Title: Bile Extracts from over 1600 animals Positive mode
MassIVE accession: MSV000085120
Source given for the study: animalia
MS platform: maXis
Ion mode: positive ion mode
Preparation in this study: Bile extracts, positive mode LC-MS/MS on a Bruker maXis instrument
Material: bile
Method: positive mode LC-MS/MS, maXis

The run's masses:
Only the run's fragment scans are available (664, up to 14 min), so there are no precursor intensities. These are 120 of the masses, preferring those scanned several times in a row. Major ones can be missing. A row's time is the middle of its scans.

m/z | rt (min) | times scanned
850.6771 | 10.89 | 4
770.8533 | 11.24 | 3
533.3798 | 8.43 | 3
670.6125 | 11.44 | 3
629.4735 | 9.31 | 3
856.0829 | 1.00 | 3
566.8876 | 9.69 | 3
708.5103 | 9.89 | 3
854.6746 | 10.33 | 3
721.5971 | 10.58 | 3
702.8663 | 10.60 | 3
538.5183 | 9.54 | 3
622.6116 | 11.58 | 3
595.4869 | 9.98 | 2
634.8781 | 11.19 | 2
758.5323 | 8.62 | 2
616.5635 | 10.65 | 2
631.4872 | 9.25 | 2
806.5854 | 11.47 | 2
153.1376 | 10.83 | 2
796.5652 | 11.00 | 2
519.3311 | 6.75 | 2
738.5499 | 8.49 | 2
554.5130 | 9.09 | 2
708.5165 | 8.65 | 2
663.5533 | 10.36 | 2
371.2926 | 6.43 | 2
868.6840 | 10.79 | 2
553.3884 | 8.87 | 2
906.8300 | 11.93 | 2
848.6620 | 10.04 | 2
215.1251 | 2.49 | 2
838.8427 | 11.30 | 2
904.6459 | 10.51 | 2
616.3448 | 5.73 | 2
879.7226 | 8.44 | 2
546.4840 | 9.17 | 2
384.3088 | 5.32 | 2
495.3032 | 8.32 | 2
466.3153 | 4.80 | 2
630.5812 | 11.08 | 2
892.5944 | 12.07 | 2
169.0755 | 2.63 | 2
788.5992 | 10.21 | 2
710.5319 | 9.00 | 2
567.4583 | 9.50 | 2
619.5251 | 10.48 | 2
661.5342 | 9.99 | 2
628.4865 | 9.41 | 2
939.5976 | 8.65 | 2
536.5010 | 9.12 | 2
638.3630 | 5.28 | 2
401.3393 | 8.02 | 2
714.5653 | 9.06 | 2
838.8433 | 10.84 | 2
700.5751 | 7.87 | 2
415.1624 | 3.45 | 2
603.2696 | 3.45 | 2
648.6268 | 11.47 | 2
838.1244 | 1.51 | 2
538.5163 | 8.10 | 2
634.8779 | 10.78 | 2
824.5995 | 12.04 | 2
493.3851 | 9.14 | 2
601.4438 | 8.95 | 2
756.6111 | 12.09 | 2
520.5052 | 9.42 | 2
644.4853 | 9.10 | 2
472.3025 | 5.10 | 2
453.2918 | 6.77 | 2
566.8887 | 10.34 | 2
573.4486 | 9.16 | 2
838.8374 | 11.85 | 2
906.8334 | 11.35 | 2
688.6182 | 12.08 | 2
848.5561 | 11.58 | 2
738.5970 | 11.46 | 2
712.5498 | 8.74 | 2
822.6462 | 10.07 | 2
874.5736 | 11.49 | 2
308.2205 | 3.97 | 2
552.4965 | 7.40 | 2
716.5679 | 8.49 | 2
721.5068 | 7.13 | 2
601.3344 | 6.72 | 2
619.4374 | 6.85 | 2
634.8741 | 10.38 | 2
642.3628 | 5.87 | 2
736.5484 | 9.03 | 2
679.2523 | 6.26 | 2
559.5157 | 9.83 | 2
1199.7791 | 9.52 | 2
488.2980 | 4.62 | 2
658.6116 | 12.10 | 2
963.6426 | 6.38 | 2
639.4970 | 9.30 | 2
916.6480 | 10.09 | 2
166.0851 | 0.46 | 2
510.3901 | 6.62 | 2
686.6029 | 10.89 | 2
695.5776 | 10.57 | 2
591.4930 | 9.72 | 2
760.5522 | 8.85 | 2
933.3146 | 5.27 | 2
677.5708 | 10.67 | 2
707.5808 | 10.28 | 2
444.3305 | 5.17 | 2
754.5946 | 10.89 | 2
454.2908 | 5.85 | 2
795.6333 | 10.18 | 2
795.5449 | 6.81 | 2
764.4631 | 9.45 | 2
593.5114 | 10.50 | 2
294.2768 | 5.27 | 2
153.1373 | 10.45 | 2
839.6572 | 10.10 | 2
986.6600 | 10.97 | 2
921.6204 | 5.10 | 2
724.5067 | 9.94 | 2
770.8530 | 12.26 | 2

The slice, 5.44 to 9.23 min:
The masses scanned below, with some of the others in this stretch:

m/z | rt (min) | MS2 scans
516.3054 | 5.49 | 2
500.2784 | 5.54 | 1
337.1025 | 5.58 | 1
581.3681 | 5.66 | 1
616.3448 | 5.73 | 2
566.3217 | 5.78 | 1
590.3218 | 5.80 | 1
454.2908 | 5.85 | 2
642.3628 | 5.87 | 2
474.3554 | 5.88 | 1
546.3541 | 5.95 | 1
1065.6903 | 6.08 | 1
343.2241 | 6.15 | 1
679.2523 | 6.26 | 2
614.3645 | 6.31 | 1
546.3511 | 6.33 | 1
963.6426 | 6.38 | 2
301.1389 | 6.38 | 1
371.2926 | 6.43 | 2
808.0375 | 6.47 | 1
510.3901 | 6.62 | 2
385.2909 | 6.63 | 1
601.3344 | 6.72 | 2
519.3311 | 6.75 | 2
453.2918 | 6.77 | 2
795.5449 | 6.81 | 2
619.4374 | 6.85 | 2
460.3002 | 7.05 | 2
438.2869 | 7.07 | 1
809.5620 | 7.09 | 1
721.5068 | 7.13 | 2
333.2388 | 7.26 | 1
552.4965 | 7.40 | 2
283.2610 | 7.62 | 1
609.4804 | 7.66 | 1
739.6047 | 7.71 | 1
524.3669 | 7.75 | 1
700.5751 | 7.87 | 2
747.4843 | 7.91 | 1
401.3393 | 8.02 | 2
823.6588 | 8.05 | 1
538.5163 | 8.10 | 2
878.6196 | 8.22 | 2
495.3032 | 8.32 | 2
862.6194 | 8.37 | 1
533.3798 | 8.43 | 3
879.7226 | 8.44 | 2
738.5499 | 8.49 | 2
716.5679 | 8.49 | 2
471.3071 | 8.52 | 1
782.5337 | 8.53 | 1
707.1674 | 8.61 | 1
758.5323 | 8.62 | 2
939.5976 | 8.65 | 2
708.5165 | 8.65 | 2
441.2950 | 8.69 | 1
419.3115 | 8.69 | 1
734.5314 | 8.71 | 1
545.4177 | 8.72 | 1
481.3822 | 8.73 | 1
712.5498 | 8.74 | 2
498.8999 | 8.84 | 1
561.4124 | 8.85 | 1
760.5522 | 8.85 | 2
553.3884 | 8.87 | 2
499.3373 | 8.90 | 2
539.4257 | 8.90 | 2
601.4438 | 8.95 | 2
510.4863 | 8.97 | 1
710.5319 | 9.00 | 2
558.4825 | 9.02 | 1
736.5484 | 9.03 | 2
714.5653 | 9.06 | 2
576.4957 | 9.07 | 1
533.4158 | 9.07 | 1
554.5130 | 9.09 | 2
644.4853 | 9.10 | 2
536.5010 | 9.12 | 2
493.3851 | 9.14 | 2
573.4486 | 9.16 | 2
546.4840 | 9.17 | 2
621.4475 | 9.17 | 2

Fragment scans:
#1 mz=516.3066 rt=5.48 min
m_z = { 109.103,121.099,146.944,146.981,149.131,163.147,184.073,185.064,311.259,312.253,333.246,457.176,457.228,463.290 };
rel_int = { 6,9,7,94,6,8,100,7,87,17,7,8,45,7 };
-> Likely the lipid LPC 18:4 (C26H46NO7P, [M+H]+). Confidence 0.76.
Annotated peaks:
- 149.131: C11H17+
- 163.147: C12H19+
- 184.073: C5H15NO4P+
- 312.253: C18H34NO3+

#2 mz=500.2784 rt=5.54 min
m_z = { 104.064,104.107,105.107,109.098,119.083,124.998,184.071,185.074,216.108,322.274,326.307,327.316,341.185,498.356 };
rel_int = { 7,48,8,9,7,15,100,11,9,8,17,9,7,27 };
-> Tentative composition C25H43NO7P+. This scan alone may not settle the call. Confidence 0.83.
Annotated peaks:
- 104.107: C5H14NO+
- 124.998: C2H6O4P+
- 184.071: C5H15NO4P+
- 322.274: C20H36NO2+
- 341.185: C18H30O4P+

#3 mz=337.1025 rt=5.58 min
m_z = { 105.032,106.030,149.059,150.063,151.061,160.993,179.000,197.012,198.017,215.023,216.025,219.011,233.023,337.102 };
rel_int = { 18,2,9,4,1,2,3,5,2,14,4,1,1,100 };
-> Likely Diethylene glycol dibenzoate, O=C(OCCOCCOC(=O)c1ccccc1)c1ccccc1 (C18H18O5, [M+Na]+). Confidence 0.85. Class: Benzene and substituted derivatives.
Annotated peaks:
- 105.032: C7H5O+ benzoyl
- 149.059: C9H9O2+ (piece *CCOC(=O)c1ccccc1)
- 337.102: C18H18NaO5+ (precursor)
Ranked candidates for C18H18O5 [M+Na]+:
- Diethylene glycol dibenzoate, O=C(OCCOCCOC(=O)c1ccccc1)c1ccccc1: 0.85
- not listed: 0.15

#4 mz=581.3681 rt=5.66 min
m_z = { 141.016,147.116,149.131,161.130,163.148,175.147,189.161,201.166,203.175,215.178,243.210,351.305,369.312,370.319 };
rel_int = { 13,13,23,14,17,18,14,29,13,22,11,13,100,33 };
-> Tentative composition C32H53O9+. Confidence 0.55.
Annotated peaks:
- 147.116: C11H15+
- 149.131: C11H17+
- 163.148: C12H19+
- 175.147: C13H19+
- 215.178: C16H23+
- 243.210: C18H27+
- 351.305: C26H39+
- 369.312: C26H41O+

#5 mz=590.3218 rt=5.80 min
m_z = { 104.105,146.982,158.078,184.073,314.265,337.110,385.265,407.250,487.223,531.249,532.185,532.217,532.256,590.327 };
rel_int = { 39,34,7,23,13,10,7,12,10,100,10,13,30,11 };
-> A weak lead: LPC 22:6, C30H50NO7P, [M+Na]+. Confidence 0.59.
Annotated peaks:
- 104.105: C5H14NO+
- 146.982: C2H5NaO4P+
- 158.078: C5H13NNaO3+
- 314.265: C18H36NO3+
- 531.249: C27H41NaO7P+ (C3H9N lost)

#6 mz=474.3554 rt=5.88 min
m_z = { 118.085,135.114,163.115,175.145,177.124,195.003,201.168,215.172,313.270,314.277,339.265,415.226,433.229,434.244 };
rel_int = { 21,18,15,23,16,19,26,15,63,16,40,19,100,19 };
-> Tentative composition C29H48NO4+. Some main peaks are unassigned, so the spectrum may be mixed.

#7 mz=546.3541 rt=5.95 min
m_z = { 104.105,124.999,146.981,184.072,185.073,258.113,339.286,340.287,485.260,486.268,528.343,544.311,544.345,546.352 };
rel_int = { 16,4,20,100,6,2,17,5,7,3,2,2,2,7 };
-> Likely the lipid LPC 20:3 (C28H52NO7P, [M+H]+). Confidence 0.71.
Annotated peaks:
- 104.105: C5H14NO+
- 184.072: C5H15NO4P+
- 339.286: C21H39O3+

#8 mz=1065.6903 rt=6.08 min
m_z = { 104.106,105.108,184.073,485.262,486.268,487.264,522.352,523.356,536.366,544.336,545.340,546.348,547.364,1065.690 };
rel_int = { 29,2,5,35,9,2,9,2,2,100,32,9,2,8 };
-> Composition C52H104N2NaO14P2+; not identified further. Some main peaks are unassigned, so the spectrum may be mixed.

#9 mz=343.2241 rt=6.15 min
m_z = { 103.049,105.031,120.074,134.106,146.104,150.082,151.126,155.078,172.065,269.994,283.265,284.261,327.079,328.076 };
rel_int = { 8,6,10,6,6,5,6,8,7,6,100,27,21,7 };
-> Tentative composition C20H32NaO3+. This scan alone may not settle the call. Some main peaks are unassigned, so the spectrum may be mixed.

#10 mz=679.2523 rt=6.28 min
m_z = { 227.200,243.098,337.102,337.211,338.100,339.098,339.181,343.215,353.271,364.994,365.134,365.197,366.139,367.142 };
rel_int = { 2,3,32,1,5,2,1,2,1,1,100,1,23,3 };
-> Formula candidates: C28H43N2O17+, score 0.09.

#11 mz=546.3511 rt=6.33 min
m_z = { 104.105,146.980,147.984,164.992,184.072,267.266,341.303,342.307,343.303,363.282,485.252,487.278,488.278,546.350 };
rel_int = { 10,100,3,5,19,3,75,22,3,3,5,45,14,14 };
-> Likely the lipid LPC 18:0 (C26H54NO7P, [M+Na]+). Confidence 0.77.
Annotated peaks:
- 146.980: C2H5NaO4P+
- 164.992: C2H7NaO5P+
- 341.303: C21H41O3+
- 487.278: C23H45NaO7P+ (C3H9N lost)
- 546.350: C26H54NNaO7P+ (precursor)

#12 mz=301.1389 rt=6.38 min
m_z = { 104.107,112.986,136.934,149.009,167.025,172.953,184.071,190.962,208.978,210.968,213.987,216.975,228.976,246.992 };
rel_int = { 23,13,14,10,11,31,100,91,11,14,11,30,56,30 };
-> Likely calcium adduct ion: CaC10H26N2O4Na+. Confidence 0.57.

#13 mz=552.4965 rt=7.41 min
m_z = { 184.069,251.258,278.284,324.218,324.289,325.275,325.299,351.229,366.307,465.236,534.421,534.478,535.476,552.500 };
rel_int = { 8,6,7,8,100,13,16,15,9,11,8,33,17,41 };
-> Tentative composition C34H66NO4+.

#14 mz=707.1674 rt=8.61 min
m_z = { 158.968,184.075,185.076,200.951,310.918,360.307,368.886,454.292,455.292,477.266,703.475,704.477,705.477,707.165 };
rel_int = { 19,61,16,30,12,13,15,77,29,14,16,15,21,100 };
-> Likely siloxane background ion. This scan alone may not settle the call. Confidence 0.93.

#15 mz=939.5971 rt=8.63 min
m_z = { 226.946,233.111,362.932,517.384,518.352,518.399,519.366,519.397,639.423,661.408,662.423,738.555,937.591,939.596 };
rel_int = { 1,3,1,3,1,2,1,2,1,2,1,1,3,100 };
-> Tentative composition C51H88O13P+. This scan alone may not settle the call.

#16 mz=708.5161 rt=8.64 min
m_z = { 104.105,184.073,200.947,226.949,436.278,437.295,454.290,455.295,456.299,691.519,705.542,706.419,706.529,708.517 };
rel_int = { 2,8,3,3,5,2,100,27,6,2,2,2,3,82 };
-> Tentatively CCCCCCC=CCCCCCCCC(=O)OC1CCC2(C)C(CCC3C2CC(O)C2(C)C(C(C)CCC(=O)NCC(=O)O)CCC32)C1 or a related isomer (C42H71NO6, [M+Na]+). Confidence 0.68. Class: Steroids and steroid derivatives.
Annotated peaks:
- 436.278: C26H39NNaO3+
- 708.517: C42H71NNaO6+ (precursor)

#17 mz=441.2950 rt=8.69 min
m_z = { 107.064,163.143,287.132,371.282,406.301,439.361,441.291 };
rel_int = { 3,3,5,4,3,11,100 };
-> Composition C26H42NaO4+; not identified further. This scan alone may not settle the call.

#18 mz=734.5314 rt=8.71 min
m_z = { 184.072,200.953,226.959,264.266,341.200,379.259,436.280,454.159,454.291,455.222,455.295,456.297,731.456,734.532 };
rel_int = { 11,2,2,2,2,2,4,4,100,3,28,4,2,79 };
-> Tentatively CCCCCC=CCC=CCCCCCCCC(=O)OC1CCC2(C)C(CCC3C2CC(O)C2(C)C(C(C)CCC(=O)NCC(=O)O)CCC32)C1 or a related isomer (C44H73NO6, [M+Na]+). Confidence 0.68. Class: Steroids and steroid derivatives.
Annotated peaks:
- 184.072: C10H11NNaO+
- 734.532: C44H73NNaO6+ (precursor)

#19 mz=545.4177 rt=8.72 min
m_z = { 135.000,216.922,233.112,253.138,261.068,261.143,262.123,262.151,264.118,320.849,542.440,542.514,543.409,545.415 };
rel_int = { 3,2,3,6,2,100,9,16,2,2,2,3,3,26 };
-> Ion C32H58NaO5+, likely [M+Na]+ of C32H58O5; structure open. Confidence 0.85.
Annotated peaks:
- 253.138: C12H22NaO4+
- 261.143: C14H22NaO3+
Ranked candidates for C32H58O5 [M+Na]+:
- CCCCCCCCCCCCCCCCCC(=O)OC1CCC(C)C23OC(C)C(CC(O)C12C)C3O (in silico): 0.04
- CCCCCCCCCCCCCCCCCC(=O)OC1CCC(O)C2CC(=O)OC(C)CCCCC12 (in silico): 0.03
- CCCCCCCCCCCCCCCCCOC1OC2OC3(C)CCC4C(C)CCC(C1C)C24OO3 (in silico): 0.03
- not listed: 0.90

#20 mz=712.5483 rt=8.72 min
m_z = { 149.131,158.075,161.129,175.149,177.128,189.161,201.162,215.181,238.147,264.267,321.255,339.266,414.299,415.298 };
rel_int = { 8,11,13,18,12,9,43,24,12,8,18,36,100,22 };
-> Comes out with scan 18, and the two masses fit one molecule, C44H73NO6, as [M+Na]+ there and [M+H]+ here. Tentatively CCCCCC=CCC=CCCCCCCCC(=O)OC1CCC2(C)C(CCC3C2CC(O)C2(C)C(C(C)CCC(=O)NCC(=O)O)CCC32)C1 or a related isomer (C44H73NO6, [M+H]+). This scan alone may not settle the call. Confidence 0.64.
Annotated peaks:
- 149.131: C11H17+
- 177.128: C12H17O+
- 201.162: C15H21+
- 264.267: C18H34N+
- 321.255: C24H33+
- 339.266: C24H35O+
- 414.299: C26H40NO3+

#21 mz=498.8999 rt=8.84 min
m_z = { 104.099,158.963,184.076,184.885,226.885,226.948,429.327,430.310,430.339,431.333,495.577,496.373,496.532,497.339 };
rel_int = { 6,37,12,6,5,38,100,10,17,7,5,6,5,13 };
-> Likely salt cluster ion. This scan alone may not settle the call. Confidence 0.73.

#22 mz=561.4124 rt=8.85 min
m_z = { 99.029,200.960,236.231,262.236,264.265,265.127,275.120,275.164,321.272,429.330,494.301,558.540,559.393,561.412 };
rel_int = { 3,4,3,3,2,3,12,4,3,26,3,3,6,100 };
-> Tentative composition C34H57O6+.

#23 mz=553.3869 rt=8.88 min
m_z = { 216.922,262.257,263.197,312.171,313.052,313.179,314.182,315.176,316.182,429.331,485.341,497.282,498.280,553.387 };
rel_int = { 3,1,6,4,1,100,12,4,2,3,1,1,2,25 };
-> Ion C30H58NaO5S+, likely [M+Na]+ of C30H58O5S; structure open. Confidence 0.70.
Ranked candidates for C30H58O5S [M+Na]+:
- Didodecyl 3,3'-sulphinylbispropionate, CCCCCCCCCCCCOC(=O)CC[S+]([O-])CCC(=O)OCCCCCCCCCCCC: 0.37
- not listed: 0.63

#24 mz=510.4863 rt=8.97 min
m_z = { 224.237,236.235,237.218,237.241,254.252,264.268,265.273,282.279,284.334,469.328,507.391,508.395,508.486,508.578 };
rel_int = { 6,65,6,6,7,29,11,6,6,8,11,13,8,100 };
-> Composition C32H64NO3+; not identified further.

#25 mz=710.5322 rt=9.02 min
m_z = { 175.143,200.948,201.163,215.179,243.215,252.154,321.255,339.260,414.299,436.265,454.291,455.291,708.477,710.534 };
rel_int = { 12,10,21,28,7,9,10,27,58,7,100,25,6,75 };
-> Tentative composition C42H73NNaO6+. Confidence 0.74.
Annotated peaks:
- 201.163: C15H21+
- 215.179: C16H23+
- 252.154: C12H23NNaO3+
- 414.299: C26H40NO3+
- 454.291: C26H41NNaO4+
- 710.534: C42H73NNaO6+ (precursor)
Ranked candidates for C42H73NO6 [M+Na]+:
- CCCCCCCCCCCCCCCC(=O)OC1CCC2(C)C(CCC3C2CC(O)C2(C)C(C(C)CCC(=O)NCC(=O)O)CCC32)C1: 0.24
- CCCCCCCCCCCCCCCC(=O)OC1CCC2(C)C(C1)CC(O)C1C2CCC2(C)C(C(C)CCC(=O)NCC(=O)O)CCC12 (in silico): 0.08
- CCCCCCCCCCCCCCCC(=O)OC1CC2CC(O)CCC2(C)C2CCC3(C)C(C(C)CCC(=O)NCC(=O)O)CCC3C12 (in silico): 0.04
- not listed: 0.64

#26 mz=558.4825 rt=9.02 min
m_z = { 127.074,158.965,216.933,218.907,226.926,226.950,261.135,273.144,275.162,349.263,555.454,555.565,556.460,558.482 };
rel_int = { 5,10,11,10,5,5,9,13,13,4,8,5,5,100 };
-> Tentative composition C36H64NO3+. This scan alone may not settle the call.

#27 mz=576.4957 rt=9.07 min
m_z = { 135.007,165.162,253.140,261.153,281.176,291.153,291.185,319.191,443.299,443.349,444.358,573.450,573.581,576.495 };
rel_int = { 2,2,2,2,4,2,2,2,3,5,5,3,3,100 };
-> Composition C34H67NNaO4+; not identified further. This ion alone may not settle the call.

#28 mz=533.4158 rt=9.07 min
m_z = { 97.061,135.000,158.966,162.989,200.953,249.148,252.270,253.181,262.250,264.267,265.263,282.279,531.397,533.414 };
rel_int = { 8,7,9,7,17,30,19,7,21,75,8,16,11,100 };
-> Tentative composition C28H57N2O7+. Confidence 0.56.
Annotated peaks:
- 249.148: C15H21O3+
- 262.250: C18H32N+
- 264.267: C18H34N+
- 265.263: C17H33N2+
- 282.279: C18H36NO+
- 533.414: C28H57N2O7+ (precursor)
Ranked candidates for C28H56N2O7 [M+H]+:
- CCCCCCCCCCCCCC=CC(O)C(CO)NC(=O)COCCOCCOCCOCCN: 0.15
- not listed: 0.85

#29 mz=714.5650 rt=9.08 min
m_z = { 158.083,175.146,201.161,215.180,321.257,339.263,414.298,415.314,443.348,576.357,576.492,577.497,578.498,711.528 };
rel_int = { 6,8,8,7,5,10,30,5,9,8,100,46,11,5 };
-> Tentative composition C44H76NO6+. Confidence 0.52.
Annotated peaks:
- 175.146: C13H19+
- 215.180: C16H23+
- 321.257: C24H33+
- 414.298: C26H40NO3+
- 443.348: C29H47O3+
- 576.492: C36H66NO4+

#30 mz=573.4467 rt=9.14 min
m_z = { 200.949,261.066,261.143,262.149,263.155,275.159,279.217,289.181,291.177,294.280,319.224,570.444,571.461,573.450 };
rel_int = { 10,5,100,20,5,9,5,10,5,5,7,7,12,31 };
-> Tentative composition C34H62NaO5+. This scan alone may not settle the call. Confidence 0.74.
Annotated peaks:
- 261.143: C14H22NaO3+
- 275.159: C15H24NaO3+
- 279.217: C14H31O5+
- 573.450: C34H62NaO5+ (precursor)

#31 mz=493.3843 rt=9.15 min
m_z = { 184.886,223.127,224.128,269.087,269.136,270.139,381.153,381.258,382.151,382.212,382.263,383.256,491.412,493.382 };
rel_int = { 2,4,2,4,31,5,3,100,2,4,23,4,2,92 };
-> Formula candidates: C25H53N2O7+, score 0.10.

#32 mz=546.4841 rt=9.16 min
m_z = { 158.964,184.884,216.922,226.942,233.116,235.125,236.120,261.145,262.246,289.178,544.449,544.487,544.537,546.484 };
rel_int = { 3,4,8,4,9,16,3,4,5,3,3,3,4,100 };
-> Tentative composition C33H65NNaO3+. This scan alone may not settle the call.

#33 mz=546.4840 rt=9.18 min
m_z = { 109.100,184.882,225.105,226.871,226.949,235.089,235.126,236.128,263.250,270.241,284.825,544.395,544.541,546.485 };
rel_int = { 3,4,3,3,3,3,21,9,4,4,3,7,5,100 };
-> Tentative composition C35H64NO3+. This scan alone may not settle the call.

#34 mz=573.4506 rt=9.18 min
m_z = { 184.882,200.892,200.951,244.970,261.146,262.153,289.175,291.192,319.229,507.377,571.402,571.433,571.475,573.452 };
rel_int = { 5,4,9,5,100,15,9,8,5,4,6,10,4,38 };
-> Tentative composition C34H62NaO5+. This scan alone may not settle the call. Confidence 0.66.
Annotated peaks:
- 289.175: C16H26NaO3+
- 573.452: C34H62NaO5+ (precursor)

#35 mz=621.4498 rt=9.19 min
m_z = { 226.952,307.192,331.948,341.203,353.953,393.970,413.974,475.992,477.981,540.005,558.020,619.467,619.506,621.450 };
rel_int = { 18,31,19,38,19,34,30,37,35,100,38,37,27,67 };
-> Tentative composition C38H62NaO5+. This ion alone may not settle the call. Some main peaks are unassigned, so the spectrum may be mixed.

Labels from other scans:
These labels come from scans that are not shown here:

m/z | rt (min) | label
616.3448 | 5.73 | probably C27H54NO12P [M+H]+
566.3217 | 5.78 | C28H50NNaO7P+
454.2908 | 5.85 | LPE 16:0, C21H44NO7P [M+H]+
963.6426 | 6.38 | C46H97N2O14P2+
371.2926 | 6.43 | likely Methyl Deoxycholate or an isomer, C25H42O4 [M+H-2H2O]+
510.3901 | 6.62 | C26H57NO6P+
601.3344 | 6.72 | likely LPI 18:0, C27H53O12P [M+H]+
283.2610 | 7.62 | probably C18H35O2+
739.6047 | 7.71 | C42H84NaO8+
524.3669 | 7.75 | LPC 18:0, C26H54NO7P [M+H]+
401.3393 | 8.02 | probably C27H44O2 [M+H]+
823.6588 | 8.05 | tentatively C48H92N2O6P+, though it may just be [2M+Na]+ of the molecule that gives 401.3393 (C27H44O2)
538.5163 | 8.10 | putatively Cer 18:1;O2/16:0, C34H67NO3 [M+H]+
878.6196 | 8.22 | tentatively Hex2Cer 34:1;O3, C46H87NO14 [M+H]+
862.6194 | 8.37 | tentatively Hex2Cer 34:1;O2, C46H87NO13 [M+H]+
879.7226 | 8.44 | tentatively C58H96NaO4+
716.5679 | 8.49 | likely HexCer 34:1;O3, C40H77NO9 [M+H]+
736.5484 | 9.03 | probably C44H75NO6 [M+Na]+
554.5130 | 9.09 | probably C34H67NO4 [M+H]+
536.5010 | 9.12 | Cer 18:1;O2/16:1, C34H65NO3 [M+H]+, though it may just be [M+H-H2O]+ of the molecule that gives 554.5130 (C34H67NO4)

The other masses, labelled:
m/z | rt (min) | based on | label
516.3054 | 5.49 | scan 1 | likely LPC 18:4, C26H46NO7P [M+H]+
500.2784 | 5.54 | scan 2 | tentatively C25H43NO7P+
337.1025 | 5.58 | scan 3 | likely Diethylene glycol dibenzoate, C18H18O5 [M+Na]+, usually a lab contaminant
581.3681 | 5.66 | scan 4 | tentatively C32H53O9+
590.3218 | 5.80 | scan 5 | tentatively LPC 22:6, C30H50NO7P [M+Na]+
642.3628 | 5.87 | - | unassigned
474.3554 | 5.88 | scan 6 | tentatively C29H48NO4+ (the spectrum may be mixed)
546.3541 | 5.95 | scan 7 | likely LPC 20:3, C28H52NO7P [M+H]+
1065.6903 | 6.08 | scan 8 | probably C52H104N2NaO14P2+ (the spectrum may be mixed)
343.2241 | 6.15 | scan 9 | tentatively C20H32NaO3+ (the spectrum may be mixed)
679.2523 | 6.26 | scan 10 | unassigned
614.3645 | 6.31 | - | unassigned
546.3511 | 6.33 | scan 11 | likely LPC 18:0, C26H54NO7P [M+Na]+
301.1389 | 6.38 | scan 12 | probably a calcium adduct ion
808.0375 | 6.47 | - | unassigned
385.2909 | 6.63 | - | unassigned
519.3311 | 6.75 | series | probably a PEG-type polymer or detergent, one of a series 44.026 Da apart in neutral mass
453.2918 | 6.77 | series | probably a PEG-type polymer or detergent, one of a series 44.026 Da apart in neutral mass
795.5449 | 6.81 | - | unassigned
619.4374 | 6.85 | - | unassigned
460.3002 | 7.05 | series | probably a PEG-type polymer or detergent, one of a series 44.026 Da apart in neutral mass
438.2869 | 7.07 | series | probably a PEG-type polymer or detergent, one of a series 44.026 Da apart in neutral mass
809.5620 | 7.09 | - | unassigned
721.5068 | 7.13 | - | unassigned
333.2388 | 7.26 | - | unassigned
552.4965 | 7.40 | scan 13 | tentatively C34H66NO4+
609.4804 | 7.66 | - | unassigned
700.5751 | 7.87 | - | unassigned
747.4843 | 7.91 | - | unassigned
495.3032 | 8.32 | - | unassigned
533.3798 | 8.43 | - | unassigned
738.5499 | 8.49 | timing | probably [M+Na]+ of the molecule that gives 716.5679 (likely HexCer 34:1;O3)
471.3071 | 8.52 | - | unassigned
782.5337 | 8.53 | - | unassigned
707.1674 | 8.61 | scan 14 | probably a siloxane background ion
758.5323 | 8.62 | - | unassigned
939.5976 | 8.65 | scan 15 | tentatively C51H88O13P+
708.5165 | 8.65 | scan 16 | tentatively CCCCCCC=CCCCCCCCC(=O)OC1CCC2(C)C(CCC3C2CC(O)C2(C)C(C(C)CCC(=O)NCC(=O)O)CCC32)C1 or an isomer, C42H71NO6 [M+Na]+
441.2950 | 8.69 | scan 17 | probably C26H42NaO4+
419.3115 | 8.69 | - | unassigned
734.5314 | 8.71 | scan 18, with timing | probably [M+Na]+ of the molecule that gives 712.5498 (C44H73NO6)
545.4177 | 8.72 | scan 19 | probably C32H58O5 [M+Na]+
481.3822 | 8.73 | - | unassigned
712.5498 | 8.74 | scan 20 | tentatively CCCCCC=CCC=CCCCCCCCC(=O)OC1CCC2(C)C(CCC3C2CC(O)C2(C)C(C(C)CCC(=O)NCC(=O)O)CCC32)C1 or an isomer, C44H73NO6 [M+H]+
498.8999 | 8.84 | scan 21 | probably a salt cluster ion
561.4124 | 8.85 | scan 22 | tentatively C34H57O6+
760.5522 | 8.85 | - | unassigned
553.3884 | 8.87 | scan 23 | probably C30H58O5S [M+Na]+
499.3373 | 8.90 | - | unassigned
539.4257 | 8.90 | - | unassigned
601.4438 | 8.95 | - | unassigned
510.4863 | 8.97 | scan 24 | probably C32H64NO3+
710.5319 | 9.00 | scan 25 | tentatively C42H73NNaO6+
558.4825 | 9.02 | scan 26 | tentatively C36H64NO3+
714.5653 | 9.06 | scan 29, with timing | probably [M+H]+ of the molecule that gives 736.5484 (C44H75NO6)
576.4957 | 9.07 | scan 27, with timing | probably [M+Na]+ of the molecule that gives 554.5130 (C34H67NO4)
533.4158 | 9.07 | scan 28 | tentatively C28H57N2O7+
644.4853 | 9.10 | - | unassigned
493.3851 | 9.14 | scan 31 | unassigned
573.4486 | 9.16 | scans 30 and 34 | tentatively C34H62NaO5+
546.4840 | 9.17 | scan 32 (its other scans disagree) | tentatively C33H65NNaO3+
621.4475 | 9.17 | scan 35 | tentatively C38H62NaO5+ (the spectrum may be mixed)

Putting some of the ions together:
- At 8.49 min, 2 masses probably come from one molecule, likely HexCer 34:1;O3 (C40H77NO9): 716.5679 [M+H]+ and 738.5499 [M+Na]+.
- At 8.74 min, 2 masses probably come from one molecule, tentatively CCCCCC=CCC=CCCCCCCCC(=O)OC1CCC2(C)C(CCC3C2CC(O)C2(C)C(C(C)CCC(=O)NCC(=O)O)CCC32)C1 or an isomer (C44H73NO6): 712.5498 [M+H]+ and 734.5314 [M+Na]+.
- At 9.03 min, 2 masses probably come from one molecule, C44H75NO6: 736.5484 [M+Na]+ and 714.5653 [M+H]+.
- At 9.09 min, 2 masses probably come from one molecule, C34H67NO4: 554.5130 [M+H]+ and 576.4957 [M+Na]+.